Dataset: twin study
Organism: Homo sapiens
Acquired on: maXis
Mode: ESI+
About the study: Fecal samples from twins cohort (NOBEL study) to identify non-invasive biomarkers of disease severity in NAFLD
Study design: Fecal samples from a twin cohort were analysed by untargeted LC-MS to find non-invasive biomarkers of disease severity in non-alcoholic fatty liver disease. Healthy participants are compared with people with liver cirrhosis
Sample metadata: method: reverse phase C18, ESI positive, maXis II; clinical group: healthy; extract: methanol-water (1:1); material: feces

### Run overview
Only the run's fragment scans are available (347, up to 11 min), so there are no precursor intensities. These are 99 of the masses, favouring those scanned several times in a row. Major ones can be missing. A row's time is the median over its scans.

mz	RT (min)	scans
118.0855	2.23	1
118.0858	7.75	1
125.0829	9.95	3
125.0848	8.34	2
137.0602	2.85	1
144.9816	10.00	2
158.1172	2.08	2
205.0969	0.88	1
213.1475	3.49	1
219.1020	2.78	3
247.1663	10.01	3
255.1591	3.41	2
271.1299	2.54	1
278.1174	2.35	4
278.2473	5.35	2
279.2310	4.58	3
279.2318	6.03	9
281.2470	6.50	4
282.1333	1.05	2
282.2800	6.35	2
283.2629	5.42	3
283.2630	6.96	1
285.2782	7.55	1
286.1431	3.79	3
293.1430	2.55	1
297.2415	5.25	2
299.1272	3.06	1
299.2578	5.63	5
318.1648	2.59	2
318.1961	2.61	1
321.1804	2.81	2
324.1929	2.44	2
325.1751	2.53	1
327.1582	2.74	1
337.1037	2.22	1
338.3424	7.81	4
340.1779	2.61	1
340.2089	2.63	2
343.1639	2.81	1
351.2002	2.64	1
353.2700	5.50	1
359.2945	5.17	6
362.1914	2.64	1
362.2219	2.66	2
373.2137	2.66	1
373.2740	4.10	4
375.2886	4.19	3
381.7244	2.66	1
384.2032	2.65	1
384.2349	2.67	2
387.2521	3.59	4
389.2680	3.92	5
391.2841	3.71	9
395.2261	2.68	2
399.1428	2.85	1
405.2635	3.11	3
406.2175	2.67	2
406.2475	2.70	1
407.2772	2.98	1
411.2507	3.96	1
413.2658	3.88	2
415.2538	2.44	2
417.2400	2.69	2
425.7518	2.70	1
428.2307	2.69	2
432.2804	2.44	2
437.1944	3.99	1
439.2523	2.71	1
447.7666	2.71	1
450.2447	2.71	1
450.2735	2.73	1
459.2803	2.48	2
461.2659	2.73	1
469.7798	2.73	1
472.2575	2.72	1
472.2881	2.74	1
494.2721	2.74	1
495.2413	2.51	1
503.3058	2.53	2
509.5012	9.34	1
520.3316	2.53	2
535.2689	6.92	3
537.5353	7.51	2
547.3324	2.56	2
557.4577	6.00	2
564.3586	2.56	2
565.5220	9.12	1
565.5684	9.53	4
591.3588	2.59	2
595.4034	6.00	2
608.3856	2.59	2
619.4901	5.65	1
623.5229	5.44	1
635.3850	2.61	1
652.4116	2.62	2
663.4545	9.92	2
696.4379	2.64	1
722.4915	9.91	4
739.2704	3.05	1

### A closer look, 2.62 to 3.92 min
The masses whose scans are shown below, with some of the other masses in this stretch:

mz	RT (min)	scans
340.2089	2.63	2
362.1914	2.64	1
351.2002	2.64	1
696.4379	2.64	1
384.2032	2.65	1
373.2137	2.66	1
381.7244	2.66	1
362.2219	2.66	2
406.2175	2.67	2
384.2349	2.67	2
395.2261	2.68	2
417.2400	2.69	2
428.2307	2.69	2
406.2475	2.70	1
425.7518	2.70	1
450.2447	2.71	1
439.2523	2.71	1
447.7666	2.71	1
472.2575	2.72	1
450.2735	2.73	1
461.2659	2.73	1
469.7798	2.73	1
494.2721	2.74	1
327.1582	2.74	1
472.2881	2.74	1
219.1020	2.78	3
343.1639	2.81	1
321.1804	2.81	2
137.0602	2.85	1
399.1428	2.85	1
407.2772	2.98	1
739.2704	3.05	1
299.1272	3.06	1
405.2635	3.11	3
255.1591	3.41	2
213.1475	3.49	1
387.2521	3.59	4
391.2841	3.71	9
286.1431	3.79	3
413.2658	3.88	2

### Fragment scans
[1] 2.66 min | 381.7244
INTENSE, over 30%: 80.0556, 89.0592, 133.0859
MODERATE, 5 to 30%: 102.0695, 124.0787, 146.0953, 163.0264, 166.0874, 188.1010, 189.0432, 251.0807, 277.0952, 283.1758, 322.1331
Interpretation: By mass alone: 146.0953 C10H12N+, 133.0859 C6H13O3+, 89.0592 C4H9O2+. Often a marker: 133.0859 (polyethylene glycol unit), 89.0592 (polyethylene glycol unit); isomers are possible. No formula scored well. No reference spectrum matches.

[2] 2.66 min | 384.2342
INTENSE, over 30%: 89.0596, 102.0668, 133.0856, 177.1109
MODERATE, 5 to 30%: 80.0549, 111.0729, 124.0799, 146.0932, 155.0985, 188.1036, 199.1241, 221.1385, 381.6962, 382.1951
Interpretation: By mass alone: 89.0596 C4H9O2+. Often a marker: 89.0596 (polyethylene glycol unit); isomers are possible. No formula scored well. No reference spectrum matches.

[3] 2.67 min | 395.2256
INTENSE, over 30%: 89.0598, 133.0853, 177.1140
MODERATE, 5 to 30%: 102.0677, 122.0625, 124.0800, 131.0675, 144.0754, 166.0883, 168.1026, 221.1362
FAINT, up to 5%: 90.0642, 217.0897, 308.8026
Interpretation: Probably not a sample metabolite as such: magnesium adduct ion, MgC18H33N3O5+.

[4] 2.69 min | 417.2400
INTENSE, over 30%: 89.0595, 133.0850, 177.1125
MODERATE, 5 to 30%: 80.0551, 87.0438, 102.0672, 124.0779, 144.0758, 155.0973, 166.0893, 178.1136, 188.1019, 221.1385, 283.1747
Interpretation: Probably not a sample metabolite as such: magnesium adduct ion, MgC13H37N4O9+.

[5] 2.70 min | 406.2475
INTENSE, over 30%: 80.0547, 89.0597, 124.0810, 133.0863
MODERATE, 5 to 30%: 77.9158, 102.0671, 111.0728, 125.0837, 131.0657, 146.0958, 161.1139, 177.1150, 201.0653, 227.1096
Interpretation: By mass alone: 146.0958 C10H12N+, 133.0863 C6H13O3+, 89.0597 C4H9O2+. Often a marker: 133.0863 (polyethylene glycol unit), 89.0597 (polyethylene glycol unit); isomers are possible. No formula scored well. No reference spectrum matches.

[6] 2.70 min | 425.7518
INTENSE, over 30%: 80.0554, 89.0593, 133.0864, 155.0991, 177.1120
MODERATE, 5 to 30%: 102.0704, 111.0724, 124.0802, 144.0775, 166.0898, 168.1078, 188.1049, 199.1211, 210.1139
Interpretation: By mass alone: 133.0864 C6H13O3+, 89.0593 C4H9O2+. Often a marker: 133.0864 (polyethylene glycol unit), 89.0593 (polyethylene glycol unit); isomers are possible. No formula scored well. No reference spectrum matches.

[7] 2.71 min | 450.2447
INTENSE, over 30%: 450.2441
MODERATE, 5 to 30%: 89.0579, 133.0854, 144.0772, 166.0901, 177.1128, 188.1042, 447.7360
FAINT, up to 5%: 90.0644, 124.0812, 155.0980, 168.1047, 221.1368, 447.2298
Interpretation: No formula scored well. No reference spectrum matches.

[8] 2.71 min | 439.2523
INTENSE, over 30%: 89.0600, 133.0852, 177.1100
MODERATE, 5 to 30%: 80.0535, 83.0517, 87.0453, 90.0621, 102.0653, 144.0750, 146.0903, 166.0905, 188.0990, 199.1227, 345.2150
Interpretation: By mass alone: 102.0653 C3H8N3O+, 89.0600 C4H9O2+. Often a marker: 89.0600 (polyethylene glycol unit); isomers are possible. No formula scored well. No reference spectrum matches.

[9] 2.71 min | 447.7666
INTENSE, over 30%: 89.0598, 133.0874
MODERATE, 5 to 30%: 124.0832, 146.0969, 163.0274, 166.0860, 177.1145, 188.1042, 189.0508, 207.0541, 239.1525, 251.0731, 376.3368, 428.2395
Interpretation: By mass alone: 146.0969 C10H12N+, 89.0598 C4H9O2+. Often a marker: 89.0598 (polyethylene glycol unit); isomers are possible. No formula scored well. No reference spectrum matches.

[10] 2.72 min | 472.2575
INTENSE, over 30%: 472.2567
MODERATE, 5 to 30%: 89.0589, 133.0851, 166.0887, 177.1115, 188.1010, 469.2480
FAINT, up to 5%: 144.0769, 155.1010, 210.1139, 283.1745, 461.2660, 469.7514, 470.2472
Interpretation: By mass alone: 89.0589 C4H9O2+. Often a marker: 89.0589 (polyethylene glycol unit); isomers are possible. No formula scored well. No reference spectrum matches.

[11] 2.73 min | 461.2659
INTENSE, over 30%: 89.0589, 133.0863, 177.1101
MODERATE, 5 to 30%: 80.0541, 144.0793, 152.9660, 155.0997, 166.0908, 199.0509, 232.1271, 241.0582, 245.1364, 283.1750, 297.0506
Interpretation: By mass alone: 133.0863 C6H13O3+, 89.0589 C4H9O2+. Often a marker: 133.0863 (polyethylene glycol unit), 89.0589 (polyethylene glycol unit); isomers are possible. No formula scored well. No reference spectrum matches.

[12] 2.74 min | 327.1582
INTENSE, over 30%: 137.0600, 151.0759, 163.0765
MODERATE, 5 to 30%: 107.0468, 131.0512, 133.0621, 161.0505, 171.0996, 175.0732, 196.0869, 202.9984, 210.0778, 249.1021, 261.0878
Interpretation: The ion is C20H23O4+. A better scan would help confirm this.

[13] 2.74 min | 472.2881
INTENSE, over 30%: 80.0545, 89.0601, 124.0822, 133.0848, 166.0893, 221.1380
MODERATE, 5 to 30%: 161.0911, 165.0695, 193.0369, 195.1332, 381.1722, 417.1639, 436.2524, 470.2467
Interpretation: By mass alone: 161.0911 C6H13N2O3+, 89.0601 C4H9O2+. Often a marker: 89.0601 (polyethylene glycol unit); isomers are possible. No formula scored well. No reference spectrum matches.

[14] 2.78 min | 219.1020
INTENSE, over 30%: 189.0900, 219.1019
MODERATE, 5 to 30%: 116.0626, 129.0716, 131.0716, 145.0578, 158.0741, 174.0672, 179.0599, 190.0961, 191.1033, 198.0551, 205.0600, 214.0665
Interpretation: Likely formula C13H14O3 ([M+H]+, ion C13H15O3+).

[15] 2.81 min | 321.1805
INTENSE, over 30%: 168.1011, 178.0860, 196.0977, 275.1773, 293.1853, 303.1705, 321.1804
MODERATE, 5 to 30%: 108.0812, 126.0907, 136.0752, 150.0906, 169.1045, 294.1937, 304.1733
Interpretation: Likely formula C17H24N2O4 ([M+H]+, ion C17H25N2O4+).
Peak assignments:
108.0812 = C7H10N+
126.0907 = C7H12NO+ (loss of C10H13NO3)
136.0752 = C8H10NO+ (loss of C9H15NO3)
150.0906 = C9H12NO+ (loss of C8H13NO3)
168.1011 = C9H14NO2+ (loss of C8H11NO2)
178.0860 = C10H12NO2+ (loss of C7H13NO2)
293.1853 = C16H25N2O3+ (loss of CO)
303.1705 = C17H23N2O3+ (loss of H2O)
321.1804 = precursor

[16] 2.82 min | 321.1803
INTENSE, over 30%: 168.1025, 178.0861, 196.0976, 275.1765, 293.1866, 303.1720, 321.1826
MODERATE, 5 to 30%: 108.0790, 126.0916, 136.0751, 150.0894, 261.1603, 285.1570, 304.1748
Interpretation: Ion formula probably C17H25N2O4+. A better scan would help confirm this.

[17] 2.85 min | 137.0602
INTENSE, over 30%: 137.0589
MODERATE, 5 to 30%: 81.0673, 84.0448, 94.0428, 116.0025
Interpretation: Ion formula probably C8H9O2+. May be an in-source fragment.

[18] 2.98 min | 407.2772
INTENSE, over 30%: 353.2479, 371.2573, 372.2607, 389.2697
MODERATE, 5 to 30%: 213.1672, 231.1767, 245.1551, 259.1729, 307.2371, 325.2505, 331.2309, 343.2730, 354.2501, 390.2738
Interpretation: The ion is C24H39O5+. A better scan would help confirm this.
Peak assignments:
325.2505 = C23H33O+
353.2479 = C24H33O2+ (loss of 3 H2O)
371.2573 = C24H35O3+ (loss of 2 H2O)
389.2697 = C24H37O4+ (loss of H2O)

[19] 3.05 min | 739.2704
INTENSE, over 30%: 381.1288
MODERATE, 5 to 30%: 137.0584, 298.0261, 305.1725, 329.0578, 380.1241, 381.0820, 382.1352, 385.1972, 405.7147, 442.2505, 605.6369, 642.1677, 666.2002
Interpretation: Ion formula probably C40H44NaO12+.
Peak assignments:
137.0584 = C8H9O2+
381.0820 = C17H17O10+
381.1288 = C20H22NaO6+
642.1677 = C33H31NaO12+•

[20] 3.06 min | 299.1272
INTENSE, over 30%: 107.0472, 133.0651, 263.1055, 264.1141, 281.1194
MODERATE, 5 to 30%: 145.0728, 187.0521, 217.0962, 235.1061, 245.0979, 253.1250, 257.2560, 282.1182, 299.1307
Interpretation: Tentatively Enterolactone, O=C1OCC(Cc2cccc(O)c2)C1Cc1cccc(O)c1 (C18H18O4, [M+H]+).

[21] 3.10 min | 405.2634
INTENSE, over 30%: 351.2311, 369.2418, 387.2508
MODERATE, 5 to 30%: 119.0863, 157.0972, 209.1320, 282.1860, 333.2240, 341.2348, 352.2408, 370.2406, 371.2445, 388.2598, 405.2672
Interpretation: The ion is C24H37O5+.
Structure candidates for C24H36O5 [M+H]+, most likely first:
3alpha,12alpha-Dihydroxy-6-oxo-5beta-chol-7-en-24-oic Acid, CC(CCC(=O)O)C1CCC2C3=CC(=O)C4CC(O)CCC4(C)C3CC(O)C21C: 0.04
2beta,3beta-Dihydroxy-6-oxo-5alpha-chol-7-en-24-oic acid, CC(CCC(=O)O)C1CCC2C3=CC(=O)C4CC(O)C(O)CC4(C)C3CCC21C: 0.04
3alpha-Hydroxy-1,7-dioxo-5beta-cholan-24-oic Acid, CC(CCC(=O)O)C1CCC2C3C(=O)CC4CC(O)CC(=O)C4(C)C3CCC12C: 0.04
none of these: 0.88
Peak assignments:
209.1320 = C16H17+
351.2311 = C24H31O2+ (loss of 3 H2O)
369.2418 = C24H33O3+ (loss of 2 H2O)
387.2508 = C24H35O4+ (loss of H2O)
388.2598 = C24H36O4+•

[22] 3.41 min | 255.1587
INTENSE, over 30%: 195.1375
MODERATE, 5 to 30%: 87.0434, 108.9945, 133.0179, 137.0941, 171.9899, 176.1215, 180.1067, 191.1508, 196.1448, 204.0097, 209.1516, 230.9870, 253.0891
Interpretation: Ion formula probably C14H23O4+.
Peak assignments:
87.0434 = C4H7O2+ (loss of C10H16O2)
195.1375 = C12H19O2+ (loss of C2H4O2)
209.1516 = C13H21O2+ (loss of CH2O2)

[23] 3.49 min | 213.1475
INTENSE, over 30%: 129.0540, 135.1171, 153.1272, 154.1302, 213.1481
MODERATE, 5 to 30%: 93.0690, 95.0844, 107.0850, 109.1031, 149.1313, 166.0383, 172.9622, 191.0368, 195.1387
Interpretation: The ion is C12H21O3+.
Peak assignments:
93.0690 = C7H9+ (loss of C5H12O3)
95.0844 = C7H11+ (loss of C5H10O3)
107.0850 = C8H11+ (loss of C4H10O3)
129.0540 = C6H9O3+ (loss of C6H12)
135.1171 = C10H15+ (loss of C2H6O3)
149.1313 = C11H17+ (loss of CH2O2 + H2O)
153.1272 = C10H17O+ (loss of C2H4O2)
213.1481 = precursor

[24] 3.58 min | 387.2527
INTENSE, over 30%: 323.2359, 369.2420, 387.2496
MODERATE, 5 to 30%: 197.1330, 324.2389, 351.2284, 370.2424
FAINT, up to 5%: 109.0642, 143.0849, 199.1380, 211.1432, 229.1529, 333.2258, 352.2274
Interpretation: Likely formula C24H34O4 ([M+H]+, ion C24H35O4+). Class: Steroids and steroid derivatives.
Structure candidates for C24H34O4 [M+H]+, most likely first:
3,12-Dioxochol-4-en-24-oic Acid, CC(CCC(=O)O)C1CCC2C3CCC4=CC(=O)CCC4(C)C3CC(=O)C12C: 0.40
CC12CCC(=O)C=C1CCC1C2CCC2(C)C1C1CCC1C2(O)CCC(=O)O: 0.03
none of these: 0.57
Peak assignments:
109.0642 = C7H9O+
143.0849 = C11H11+
197.1330 = C15H17+ (loss of C9H18O4)
323.2359 = C23H31O+ (loss of CH2O2 + H2O)
351.2284 = C24H31O2+ (loss of 2 H2O)
369.2420 = C24H33O3+ (loss of H2O)
387.2496 = precursor

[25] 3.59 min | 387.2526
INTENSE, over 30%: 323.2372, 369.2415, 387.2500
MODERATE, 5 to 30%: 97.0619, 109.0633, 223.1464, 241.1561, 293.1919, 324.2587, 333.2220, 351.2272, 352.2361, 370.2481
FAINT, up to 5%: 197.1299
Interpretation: Likely formula C24H34O4 ([M+H]+, ion C24H35O4+).
Structure candidates for C24H34O4 [M+H]+, most likely first:
3,12-Dioxochol-4-en-24-oic Acid, CC(CCC(=O)O)C1CCC2C3CCC4=CC(=O)CCC4(C)C3CC(=O)C12C: 0.40
CC12CCC(=O)C=C1CCC1C2CCC2(C)C1C1CCC1C2(O)CCC(=O)O: 0.03
none of these: 0.57
Peak assignments:
223.1464 = C17H19+ (loss of C7H16O4)
323.2372 = C23H31O+ (loss of CH2O2 + H2O)
333.2220 = C24H29O+ (loss of 3 H2O)
369.2415 = C24H33O3+ (loss of H2O)
370.2481 = C24H34O3+•

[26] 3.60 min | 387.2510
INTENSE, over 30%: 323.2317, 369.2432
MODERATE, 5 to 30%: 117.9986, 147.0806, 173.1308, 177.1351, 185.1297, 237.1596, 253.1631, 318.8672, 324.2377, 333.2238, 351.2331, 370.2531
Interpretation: The ion is C24H35O4+. A better scan would help confirm this.

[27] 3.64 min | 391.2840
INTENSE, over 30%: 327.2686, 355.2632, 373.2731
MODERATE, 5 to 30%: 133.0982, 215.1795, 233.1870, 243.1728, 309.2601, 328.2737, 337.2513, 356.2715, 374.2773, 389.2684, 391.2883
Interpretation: The ion is C24H39O4+.
Peak assignments:
215.1795 = C16H23+ (loss of C8H16O4)
243.1728 = C17H23O+ (loss of C7H16O3)
327.2686 = C23H35O+ (loss of CH2O2 + H2O)
337.2513 = C24H33O+ (loss of 3 H2O)
355.2632 = C24H35O2+ (loss of 2 H2O)
356.2715 = C24H36O2+•
373.2731 = C24H37O3+ (loss of H2O)

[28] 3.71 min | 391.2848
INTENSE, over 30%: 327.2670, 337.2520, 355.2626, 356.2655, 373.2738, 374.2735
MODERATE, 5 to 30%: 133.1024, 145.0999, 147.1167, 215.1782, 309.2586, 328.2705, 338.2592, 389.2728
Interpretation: Formula C24H38O4, ion [M+H]+. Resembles 12-Ketolithocholic acid (CC(CCC(=O)O)C1CCC2C3CCC4CC(O)CCC4(C)C3CC(=O)C12C) but not peak for peak; possibly an isomer. Ambiguous: 3a,7k-chenodeoxy-cholic-acid (CC(CCC(=O)O)C1CCC2C3C(=O)CC4CC(O)CCC4(C)C3CCC12C) fits too.
Peak assignments:
145.0999 = C11H13+
215.1782 = C16H23+ (loss of C8H16O4)
309.2586 = C23H33+
327.2670 = C23H35O+ (loss of CH2O2 + H2O)
337.2520 = C24H33O+ (loss of 3 H2O)
355.2626 = C24H35O2+ (loss of 2 H2O)
373.2738 = C24H37O3+ (loss of H2O)

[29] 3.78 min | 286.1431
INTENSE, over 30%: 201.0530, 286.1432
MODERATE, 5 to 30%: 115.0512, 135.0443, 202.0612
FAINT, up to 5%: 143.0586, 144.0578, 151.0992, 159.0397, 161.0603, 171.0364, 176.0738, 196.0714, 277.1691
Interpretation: The ion is C17H20NO3+. Class: Benzodioxoles.
Peak assignments:
135.0443 = C8H7O2+ (loss of C9H13NO)
201.0530 = C12H9O3+ (loss of C5H11N)
202.0612 = C12H10O3+•
286.1432 = precursor

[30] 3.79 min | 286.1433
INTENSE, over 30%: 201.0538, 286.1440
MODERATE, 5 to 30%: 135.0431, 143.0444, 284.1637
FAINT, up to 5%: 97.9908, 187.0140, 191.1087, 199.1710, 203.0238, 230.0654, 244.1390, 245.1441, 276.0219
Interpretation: The ion is C17H20NO3+.
Peak assignments:
135.0431 = C8H7O2+ (loss of C9H13NO)
201.0538 = C12H9O3+ (loss of C5H11N)
286.1440 = precursor

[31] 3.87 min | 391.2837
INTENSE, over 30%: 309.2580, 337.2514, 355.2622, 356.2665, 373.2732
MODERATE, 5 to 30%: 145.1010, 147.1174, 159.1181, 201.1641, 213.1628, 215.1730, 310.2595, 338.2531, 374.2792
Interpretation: [M+H]+ of C24H38O4. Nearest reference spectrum 12-Ketolithocholic acid, CC(CCC(=O)O)C1CCC2C3CCC4CC(O)CCC4(C)C3CC(=O)C12C; the fit is partial, so an isomer is as likely.
Peak assignments:
145.1010 = C11H13+
201.1641 = C15H21+ (loss of C9H18O4)
213.1628 = C16H21+ (loss of C8H18O4)
309.2580 = C23H33+
337.2514 = C24H33O+ (loss of 3 H2O)
355.2622 = C24H35O2+ (loss of 2 H2O)
373.2732 = C24H37O3+ (loss of H2O)

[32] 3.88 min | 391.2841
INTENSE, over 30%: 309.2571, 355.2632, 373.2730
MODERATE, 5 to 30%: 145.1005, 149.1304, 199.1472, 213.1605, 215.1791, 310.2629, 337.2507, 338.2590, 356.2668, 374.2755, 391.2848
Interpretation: [M+H]+, C24H38O4, CC(CCC(=O)O)C1CCC2C3CCC4CC(O)CCC4(C)C3CC(=O)C12C, 12-Ketolithocholic acid [level 2].
Peak assignments:
145.1005 = C11H13+
199.1472 = C15H19+ (loss of C9H20O4)
215.1791 = C16H23+ (loss of C8H16O4)
309.2571 = C23H33+
337.2507 = C24H33O+ (loss of 3 H2O)
355.2632 = C24H35O2+ (loss of 2 H2O)
373.2730 = C24H37O3+ (loss of H2O)
391.2848 = precursor

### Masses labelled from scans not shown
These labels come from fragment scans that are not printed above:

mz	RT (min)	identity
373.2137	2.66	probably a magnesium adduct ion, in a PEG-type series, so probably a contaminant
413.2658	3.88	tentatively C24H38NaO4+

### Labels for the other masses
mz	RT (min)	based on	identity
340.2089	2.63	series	probably a PEG-type polymer or detergent, in a series with steps of C2H4O
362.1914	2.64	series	probably a PEG-type polymer or detergent, in a series with steps of C2H4O
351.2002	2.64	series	probably a PEG-type polymer or detergent, in a series with steps of C2H4O
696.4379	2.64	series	probably a PEG-type polymer or detergent, in a series with steps of C2H4O
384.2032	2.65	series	probably a PEG-type polymer or detergent, in a series with steps of C2H4O
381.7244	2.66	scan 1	unlabelled
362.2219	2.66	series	probably a PEG-type polymer or detergent, in a series with steps of C2H4O
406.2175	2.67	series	probably a PEG-type polymer or detergent, in a series with steps of C2H4O
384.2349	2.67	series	probably a PEG-type polymer or detergent, in a series with steps of C2H4O
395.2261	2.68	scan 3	probably a magnesium adduct ion, in a PEG-type series, so probably a contaminant
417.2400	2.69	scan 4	probably a magnesium adduct ion, in a PEG-type series, so probably a contaminant
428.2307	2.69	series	probably a PEG-type polymer or detergent, in a series with steps of C2H4O
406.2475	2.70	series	probably a PEG-type polymer or detergent, in a series with steps of C2H4O
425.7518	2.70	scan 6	unlabelled
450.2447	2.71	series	probably a PEG-type polymer or detergent, in a series with steps of C2H4O
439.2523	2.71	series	probably a PEG-type polymer or detergent, in a series with steps of C2H4O
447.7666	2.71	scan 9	unlabelled
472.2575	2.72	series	probably a PEG-type polymer or detergent, in a series with steps of C2H4O
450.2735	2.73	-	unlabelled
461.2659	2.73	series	probably a PEG-type polymer or detergent, in a series with steps of C2H4O
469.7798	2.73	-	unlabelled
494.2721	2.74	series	probably a PEG-type polymer or detergent, in a series with steps of C2H4O
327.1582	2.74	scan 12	probably C20H23O4+
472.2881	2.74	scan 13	unlabelled
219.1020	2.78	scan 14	probably C13H14O3 [M+H]+
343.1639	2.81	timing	probably [M+Na]+ of the molecule that gives 321.1804 (C17H24N2O4)
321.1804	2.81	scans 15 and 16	probably C17H24N2O4 [M+H]+
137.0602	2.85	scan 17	tentatively C8H9O2+
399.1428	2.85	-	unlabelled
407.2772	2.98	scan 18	probably C24H39O5+
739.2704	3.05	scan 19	tentatively C40H44NaO12+
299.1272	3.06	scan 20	tentatively Enterolactone, C18H18O4 [M+H]+
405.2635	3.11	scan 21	C24H37O5+
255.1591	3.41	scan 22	tentatively C14H23O4+
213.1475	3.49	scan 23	C12H21O3+
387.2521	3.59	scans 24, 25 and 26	probably C24H34O4 [M+H]+
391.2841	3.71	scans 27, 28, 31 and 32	putatively 12-Ketolithocholic acid, C24H38O4 [M+H]+
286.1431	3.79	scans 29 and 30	C17H20NO3+

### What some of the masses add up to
- At 2.81 min, 2 masses probably come from one molecule, C17H24N2O4: 321.1804 [M+H]+ and 343.1639 [M+Na]+.